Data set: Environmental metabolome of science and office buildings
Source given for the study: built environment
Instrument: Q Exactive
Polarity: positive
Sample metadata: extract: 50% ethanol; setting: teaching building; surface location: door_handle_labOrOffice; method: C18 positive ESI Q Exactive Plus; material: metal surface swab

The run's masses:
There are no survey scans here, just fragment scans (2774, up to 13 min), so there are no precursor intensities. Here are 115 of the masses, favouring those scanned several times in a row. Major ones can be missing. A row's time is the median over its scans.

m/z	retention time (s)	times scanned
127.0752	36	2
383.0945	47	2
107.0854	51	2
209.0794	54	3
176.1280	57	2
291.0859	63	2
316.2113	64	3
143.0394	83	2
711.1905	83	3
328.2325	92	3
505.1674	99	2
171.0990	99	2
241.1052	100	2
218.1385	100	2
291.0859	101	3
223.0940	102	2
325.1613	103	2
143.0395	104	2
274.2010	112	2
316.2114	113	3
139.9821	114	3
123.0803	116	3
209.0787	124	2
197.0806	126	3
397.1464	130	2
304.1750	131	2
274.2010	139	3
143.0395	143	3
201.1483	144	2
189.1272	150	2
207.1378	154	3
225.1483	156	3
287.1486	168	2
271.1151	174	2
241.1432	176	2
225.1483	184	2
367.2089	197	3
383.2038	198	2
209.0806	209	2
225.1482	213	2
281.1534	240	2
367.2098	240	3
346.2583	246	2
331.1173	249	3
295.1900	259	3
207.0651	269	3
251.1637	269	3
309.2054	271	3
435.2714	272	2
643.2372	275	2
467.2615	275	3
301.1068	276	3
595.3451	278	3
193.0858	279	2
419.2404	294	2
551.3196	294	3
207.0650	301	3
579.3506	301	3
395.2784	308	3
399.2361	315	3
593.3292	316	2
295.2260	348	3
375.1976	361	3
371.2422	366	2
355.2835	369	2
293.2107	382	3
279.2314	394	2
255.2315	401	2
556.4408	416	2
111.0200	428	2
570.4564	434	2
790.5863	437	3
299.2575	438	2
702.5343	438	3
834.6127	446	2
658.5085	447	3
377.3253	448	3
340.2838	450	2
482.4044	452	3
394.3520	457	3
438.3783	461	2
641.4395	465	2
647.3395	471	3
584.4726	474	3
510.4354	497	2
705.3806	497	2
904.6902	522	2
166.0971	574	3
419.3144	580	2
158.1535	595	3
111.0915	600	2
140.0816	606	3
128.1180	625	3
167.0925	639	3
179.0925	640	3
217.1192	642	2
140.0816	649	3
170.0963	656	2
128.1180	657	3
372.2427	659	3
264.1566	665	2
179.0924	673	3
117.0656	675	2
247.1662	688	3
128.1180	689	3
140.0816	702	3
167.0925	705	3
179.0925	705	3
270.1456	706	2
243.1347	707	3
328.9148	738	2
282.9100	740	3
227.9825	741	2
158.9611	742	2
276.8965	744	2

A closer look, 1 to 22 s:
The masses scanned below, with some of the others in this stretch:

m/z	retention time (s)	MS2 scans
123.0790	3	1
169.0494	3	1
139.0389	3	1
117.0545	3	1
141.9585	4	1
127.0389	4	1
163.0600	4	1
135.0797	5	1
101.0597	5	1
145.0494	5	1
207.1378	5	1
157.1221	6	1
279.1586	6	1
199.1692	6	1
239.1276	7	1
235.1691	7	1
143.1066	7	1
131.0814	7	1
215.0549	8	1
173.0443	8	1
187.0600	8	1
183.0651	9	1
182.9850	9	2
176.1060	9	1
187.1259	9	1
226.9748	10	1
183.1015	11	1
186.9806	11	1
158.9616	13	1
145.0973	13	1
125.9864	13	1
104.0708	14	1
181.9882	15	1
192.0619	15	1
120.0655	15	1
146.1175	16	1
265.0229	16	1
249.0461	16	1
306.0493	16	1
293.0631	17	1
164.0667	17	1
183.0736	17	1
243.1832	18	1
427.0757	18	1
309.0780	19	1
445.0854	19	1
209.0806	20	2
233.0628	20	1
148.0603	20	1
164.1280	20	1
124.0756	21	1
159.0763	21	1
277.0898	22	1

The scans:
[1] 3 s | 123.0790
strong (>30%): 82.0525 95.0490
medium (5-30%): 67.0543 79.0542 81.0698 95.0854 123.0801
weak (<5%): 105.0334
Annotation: The ion is C8H11O+.

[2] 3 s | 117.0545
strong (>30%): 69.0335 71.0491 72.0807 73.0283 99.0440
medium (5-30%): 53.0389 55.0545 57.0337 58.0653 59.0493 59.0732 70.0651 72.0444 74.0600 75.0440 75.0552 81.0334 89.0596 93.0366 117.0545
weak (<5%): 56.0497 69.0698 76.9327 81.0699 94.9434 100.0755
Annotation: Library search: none. No confident formula. Mass differences fit H2O to 99.0440, CO to 89.0596, CH2O2 to 71.0491, C2H4O2 to 57.0337. By mass alone: 99.0440 C5H7O2+, 89.0596 C4H9O2+, 75.0552 C2H7N2O+, 75.0440 C3H7O2+, 73.0283 C3H5O2+, 72.0444 C3H6NO+, 71.0491 C4H7O+, 69.0335 C4H5O+, 59.0493 C3H7O+, 57.0337 C3H5O+, 55.0545 C4H7+, 53.0389 C4H5+. Often a marker: 89.0596 (polyethylene glycol unit); isomers are possible.

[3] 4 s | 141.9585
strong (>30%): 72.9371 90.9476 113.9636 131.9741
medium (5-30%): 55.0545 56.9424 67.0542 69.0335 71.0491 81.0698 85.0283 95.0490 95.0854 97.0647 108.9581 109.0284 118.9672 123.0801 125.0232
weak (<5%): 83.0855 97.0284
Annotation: Reads as inorganic or metal-containing ion. Estimated probability 0.80.

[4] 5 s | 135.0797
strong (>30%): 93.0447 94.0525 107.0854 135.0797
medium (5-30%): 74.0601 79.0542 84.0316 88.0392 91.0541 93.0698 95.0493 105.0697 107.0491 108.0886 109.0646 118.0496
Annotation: Tentative composition C9H11O+. A better scan would help confirm this. Estimated probability 0.78.
Peak formulas, by exact mass: 79.0542 C6H7+ | 91.0541 C7H7+ | 93.0698 C7H9+ | 105.0697 C8H9+ | 107.0491 C7H7O+ | 107.0854 C8H11+ | 109.0646 C7H9O+ | 135.0797 precursor

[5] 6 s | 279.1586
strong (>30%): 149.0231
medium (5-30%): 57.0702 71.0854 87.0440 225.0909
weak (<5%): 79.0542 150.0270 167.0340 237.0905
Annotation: Tentatively MEHP, CCCCC(CC)COC(=O)c1ccccc1C(=O)O (C16H22O4, [M+H]+). Estimated probability 0.63. Class: Benzene and substituted derivatives.
Structure candidates for C16H22O4 [M+H]+, most likely first: MEHP, CCCCC(CC)COC(=O)c1ccccc1C(=O)O 63% | Octyl hydrogen phthalate, CCCCCCCCOC(=O)c1ccccc1C(=O)O 4% | not listed 33%
Peak formulas, by exact mass: 57.0702 C4H9+ | 71.0854 C5H11+ | 79.0542 C6H7+ | 87.0440 C4H7O2+ | 149.0231 C8H5O3+ | 167.0340 C8H7O4+

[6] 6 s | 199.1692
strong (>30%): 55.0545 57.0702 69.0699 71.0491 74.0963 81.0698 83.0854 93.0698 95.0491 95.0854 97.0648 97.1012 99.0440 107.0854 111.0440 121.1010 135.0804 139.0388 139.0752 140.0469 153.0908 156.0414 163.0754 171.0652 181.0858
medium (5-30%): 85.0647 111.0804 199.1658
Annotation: C12H23O2+; most likely C12H22O2 as [M+H]+. No structure assigned. Estimated probability 0.85.
Structure candidates for C12H22O2 [M+H]+, most likely first: 5-Dodecanolide, CCCCCCCC1CCCC(=O)O1 14% | 3Z-Decenyl acetate, CCCCCCC=CCCOC(C)=O 4% | not listed 82%
Peak formulas, by exact mass: 55.0545 C4H7+ | 57.0702 C4H9+ | 69.0699 C5H9+ | 71.0491 C4H7O+ | 81.0698 C6H9+ | 83.0854 C6H11+ | 85.0647 C5H9O+ | 93.0698 C7H9+ | 95.0491 C6H7O+ | 95.0854 C7H11+ | 97.0648 C6H9O+ | 97.1012 C7H13+ | 99.0440 C5H7O2+ | 107.0854 C8H11+ | 111.0804 C7H11O+ | 121.1010 C9H13+

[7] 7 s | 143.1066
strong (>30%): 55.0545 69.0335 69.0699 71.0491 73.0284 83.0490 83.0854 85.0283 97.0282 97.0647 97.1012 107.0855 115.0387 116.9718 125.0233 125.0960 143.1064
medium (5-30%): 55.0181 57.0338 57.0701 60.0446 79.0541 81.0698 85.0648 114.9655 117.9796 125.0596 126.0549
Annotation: C8H15O2+; most likely C8H14O2 as [M+H]+. No structure assigned. Estimated probability 0.76.
Peak formulas, by exact mass: 55.0181 C3H3O+ | 55.0545 C4H7+ | 57.0338 C3H5O+ | 57.0701 C4H9+ | 69.0335 C4H5O+ | 69.0699 C5H9+ | 71.0491 C4H7O+ | 73.0284 C3H5O2+ | 79.0541 C6H7+ | 81.0698 C6H9+ | 83.0490 C5H7O+ | 83.0854 C6H11+ | 85.0283 C4H5O2+ | 85.0648 C5H9O+ | 97.0647 C6H9O+ | 97.1012 C7H13+ | 107.0855 C8H11+ | 125.0960 C8H13O+ | 143.1064 precursor

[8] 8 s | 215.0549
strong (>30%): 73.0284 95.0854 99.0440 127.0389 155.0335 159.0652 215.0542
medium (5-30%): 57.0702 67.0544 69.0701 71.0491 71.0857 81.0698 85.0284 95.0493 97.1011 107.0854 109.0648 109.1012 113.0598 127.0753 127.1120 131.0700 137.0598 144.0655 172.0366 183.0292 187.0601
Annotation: C9H11O6+; most likely C9H10O6 as [M+H]+. No structure assigned. Estimated probability 0.75.
Peak formulas, by exact mass: 67.0544 C5H7+ | 69.0701 C5H9+ | 71.0491 C4H7O+ | 73.0284 C3H5O2+ | 81.0698 C6H9+ | 85.0284 C4H5O2+ | 95.0493 C6H7O+ | 99.0440 C5H7O2+ | 109.0648 C7H9O+ | 113.0598 C6H9O2+ | 127.0389 C6H7O3+ | 127.0753 C7H11O2+ | 131.0700 C6H11O3+ | 137.0598 C8H9O2+ | 155.0335 C7H7O4+ | 159.0652 C7H11O4+ | 172.0366 C7H8O5+• | 183.0292 C8H7O5+ | 187.0601 C8H11O5+ | 215.0542 precursor

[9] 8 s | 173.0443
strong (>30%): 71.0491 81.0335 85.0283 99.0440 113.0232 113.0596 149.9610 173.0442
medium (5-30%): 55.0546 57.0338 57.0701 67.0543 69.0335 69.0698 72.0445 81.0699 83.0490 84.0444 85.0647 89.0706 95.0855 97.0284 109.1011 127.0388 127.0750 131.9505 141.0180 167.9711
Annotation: Tentative composition C7H9O5+. Estimated probability 0.87.
Peak formulas, by exact mass: 55.0546 C4H7+ | 57.0338 C3H5O+ | 57.0701 C4H9+ | 67.0543 C5H7+ | 69.0335 C4H5O+ | 71.0491 C4H7O+ | 81.0335 C5H5O+ | 83.0490 C5H7O+ | 85.0283 C4H5O2+ | 85.0647 C5H9O+ | 97.0284 C5H5O2+ | 99.0440 C5H7O2+ | 113.0232 C5H5O3+ | 127.0388 C6H7O3+ | 141.0180 C6H5O4+ | 173.0442 precursor

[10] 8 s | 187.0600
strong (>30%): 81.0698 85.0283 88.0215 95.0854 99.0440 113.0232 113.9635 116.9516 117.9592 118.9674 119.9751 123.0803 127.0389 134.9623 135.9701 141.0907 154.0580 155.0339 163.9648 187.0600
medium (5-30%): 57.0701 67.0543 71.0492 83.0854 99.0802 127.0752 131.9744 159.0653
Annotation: The ion is C8H11O5+. A better scan would help confirm this. Some main peaks are unassigned, so the spectrum may be mixed.

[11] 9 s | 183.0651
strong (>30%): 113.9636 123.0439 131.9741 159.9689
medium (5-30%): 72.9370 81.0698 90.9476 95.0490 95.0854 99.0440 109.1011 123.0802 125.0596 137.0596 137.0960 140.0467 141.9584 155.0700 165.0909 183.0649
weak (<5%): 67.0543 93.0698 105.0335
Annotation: C9H11O4+; most likely C9H10O4 as [M+H]+. No structure assigned. Some main peaks are unassigned, so the spectrum may be mixed.

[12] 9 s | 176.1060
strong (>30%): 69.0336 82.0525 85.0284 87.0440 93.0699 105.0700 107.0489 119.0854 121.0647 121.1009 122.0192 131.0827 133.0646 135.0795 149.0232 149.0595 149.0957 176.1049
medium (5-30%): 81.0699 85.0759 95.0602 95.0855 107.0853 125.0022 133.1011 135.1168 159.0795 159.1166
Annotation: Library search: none. No confident formula. Mass differences fit NH3 to 159.0795, HCN to 149.0957, HNCO to 133.1011. By mass alone: 149.0957 C10H13O+, 133.1011 C10H13+, 121.1009 C9H13+, 121.0647 C8H9O+, 119.0854 C9H11+, 107.0853 C8H11+, 107.0489 C7H7O+, 105.0700 C8H9+, 95.0855 C7H11+, 93.0699 C7H9+, 81.0699 C6H9+, 69.0336 C4H5O+.

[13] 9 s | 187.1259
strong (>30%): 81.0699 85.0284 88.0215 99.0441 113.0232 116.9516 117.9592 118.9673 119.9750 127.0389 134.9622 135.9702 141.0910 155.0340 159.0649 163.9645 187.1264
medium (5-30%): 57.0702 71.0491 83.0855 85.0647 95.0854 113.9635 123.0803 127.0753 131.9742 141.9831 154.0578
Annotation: Reads as inorganic or metal-containing ion. A better scan would help confirm this. Estimated probability 0.78.

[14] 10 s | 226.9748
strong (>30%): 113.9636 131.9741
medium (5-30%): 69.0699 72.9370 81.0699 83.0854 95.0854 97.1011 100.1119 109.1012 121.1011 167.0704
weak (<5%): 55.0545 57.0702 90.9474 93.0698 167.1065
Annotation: Likely iron adduct ion: FeC6H7N2O4+. Estimated probability 0.68.

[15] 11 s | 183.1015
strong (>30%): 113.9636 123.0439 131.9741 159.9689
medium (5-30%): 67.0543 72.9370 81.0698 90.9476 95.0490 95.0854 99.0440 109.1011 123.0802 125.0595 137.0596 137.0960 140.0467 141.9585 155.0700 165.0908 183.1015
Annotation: C10H15O3+; most likely C10H14O3 as [M+H]+. No structure assigned. Some main peaks are unassigned, so the spectrum may be mixed.

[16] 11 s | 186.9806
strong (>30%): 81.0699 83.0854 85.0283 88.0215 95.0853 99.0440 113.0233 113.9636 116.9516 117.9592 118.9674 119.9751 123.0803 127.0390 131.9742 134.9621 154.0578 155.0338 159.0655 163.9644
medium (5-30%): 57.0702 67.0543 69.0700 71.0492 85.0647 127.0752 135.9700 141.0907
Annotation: Reads as inorganic or metal-containing ion. A better scan would help confirm this. Estimated probability 0.78.

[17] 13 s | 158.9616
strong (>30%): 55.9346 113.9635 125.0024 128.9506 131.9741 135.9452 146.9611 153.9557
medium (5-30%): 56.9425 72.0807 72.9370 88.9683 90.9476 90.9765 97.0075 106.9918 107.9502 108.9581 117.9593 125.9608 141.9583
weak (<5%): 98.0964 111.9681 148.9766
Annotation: Reads as salt cluster ion. Estimated probability 0.80.

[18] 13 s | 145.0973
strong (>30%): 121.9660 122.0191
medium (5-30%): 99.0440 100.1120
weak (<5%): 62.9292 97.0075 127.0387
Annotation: The ion is C6H13N2O2+. A better scan would help confirm this. Some main peaks are unassigned, so the spectrum may be mixed.

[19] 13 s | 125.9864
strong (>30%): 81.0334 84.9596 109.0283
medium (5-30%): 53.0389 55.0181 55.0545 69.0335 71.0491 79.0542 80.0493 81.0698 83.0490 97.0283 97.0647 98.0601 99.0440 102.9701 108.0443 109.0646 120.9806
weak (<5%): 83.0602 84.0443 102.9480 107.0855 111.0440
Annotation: Reads as inorganic or metal-containing ion. A better scan would help confirm this. Estimated probability 0.78.

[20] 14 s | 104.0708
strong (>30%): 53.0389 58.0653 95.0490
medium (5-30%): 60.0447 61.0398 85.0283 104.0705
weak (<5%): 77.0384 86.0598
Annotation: Tentative composition C4H10NO2+.

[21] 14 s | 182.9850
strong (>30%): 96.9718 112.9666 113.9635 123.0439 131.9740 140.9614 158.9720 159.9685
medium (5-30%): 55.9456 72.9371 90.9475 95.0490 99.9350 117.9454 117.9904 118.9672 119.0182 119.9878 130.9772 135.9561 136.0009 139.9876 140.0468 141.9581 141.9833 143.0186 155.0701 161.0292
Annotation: Reads as inorganic or metal-containing ion. Estimated probability 0.80.

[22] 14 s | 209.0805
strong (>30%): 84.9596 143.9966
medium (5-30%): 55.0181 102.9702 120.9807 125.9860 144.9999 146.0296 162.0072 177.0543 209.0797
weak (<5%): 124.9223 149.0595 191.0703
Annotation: The ion is C11H13O4+. A better scan would help confirm this. Some main peaks are unassigned, so the spectrum may be mixed.

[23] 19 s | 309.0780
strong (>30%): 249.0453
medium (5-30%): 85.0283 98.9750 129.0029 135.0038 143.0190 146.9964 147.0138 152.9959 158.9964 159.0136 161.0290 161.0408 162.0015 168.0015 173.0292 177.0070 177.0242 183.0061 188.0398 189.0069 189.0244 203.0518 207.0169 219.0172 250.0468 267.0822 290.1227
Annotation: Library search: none. No confident formula. By mass alone: 85.0283 C4H5O2+.

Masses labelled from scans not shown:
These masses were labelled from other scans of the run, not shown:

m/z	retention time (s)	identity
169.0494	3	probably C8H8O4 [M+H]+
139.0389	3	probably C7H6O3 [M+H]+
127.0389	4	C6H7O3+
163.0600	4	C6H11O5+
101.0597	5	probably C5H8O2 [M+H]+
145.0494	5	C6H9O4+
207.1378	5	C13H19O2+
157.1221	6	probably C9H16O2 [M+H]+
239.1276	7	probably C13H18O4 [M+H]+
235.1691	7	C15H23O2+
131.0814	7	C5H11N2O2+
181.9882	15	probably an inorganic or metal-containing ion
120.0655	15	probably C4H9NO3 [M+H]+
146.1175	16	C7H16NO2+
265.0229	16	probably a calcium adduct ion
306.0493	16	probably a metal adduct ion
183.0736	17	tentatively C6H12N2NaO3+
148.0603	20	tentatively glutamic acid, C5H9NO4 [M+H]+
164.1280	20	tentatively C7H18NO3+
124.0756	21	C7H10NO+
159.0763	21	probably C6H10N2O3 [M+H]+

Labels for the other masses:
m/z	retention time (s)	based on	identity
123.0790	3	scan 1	probably C8H11O+
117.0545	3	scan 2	unassigned
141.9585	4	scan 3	probably an inorganic or metal-containing ion
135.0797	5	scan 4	tentatively C9H11O+
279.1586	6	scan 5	tentatively MEHP, C16H22O4 [M+H]+, usually a lab contaminant
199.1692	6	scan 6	probably C12H22O2 [M+H]+
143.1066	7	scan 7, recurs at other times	probably C8H14O2 [M+H]+ (perhaps background, or a peak's tail)
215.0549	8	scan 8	probably C9H10O6 [M+H]+
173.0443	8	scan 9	tentatively C7H9O5+
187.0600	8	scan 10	probably C8H11O5+ (the spectrum may be mixed)
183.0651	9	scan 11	probably C9H10O4 [M+H]+ (the spectrum may be mixed)
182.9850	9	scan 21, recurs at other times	probably an inorganic or metal-containing ion (perhaps background, or a peak's tail)
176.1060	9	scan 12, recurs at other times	unassigned (perhaps background, or a peak's tail)
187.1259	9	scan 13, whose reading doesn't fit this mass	unassigned
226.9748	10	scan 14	probably an iron adduct ion
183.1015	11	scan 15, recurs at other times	probably C10H14O3 [M+H]+ (the spectrum may be mixed) (perhaps background, or a peak's tail)
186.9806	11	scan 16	probably an inorganic or metal-containing ion
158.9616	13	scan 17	probably a salt cluster ion
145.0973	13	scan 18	probably C6H13N2O2+ (the spectrum may be mixed)
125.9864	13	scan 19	probably an inorganic or metal-containing ion
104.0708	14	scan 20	tentatively C4H10NO2+
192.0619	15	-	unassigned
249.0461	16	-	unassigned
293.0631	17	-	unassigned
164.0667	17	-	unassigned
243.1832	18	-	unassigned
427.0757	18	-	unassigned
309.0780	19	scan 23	unassigned
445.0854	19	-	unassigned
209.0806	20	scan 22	probably C11H13O4+ (the spectrum may be mixed)
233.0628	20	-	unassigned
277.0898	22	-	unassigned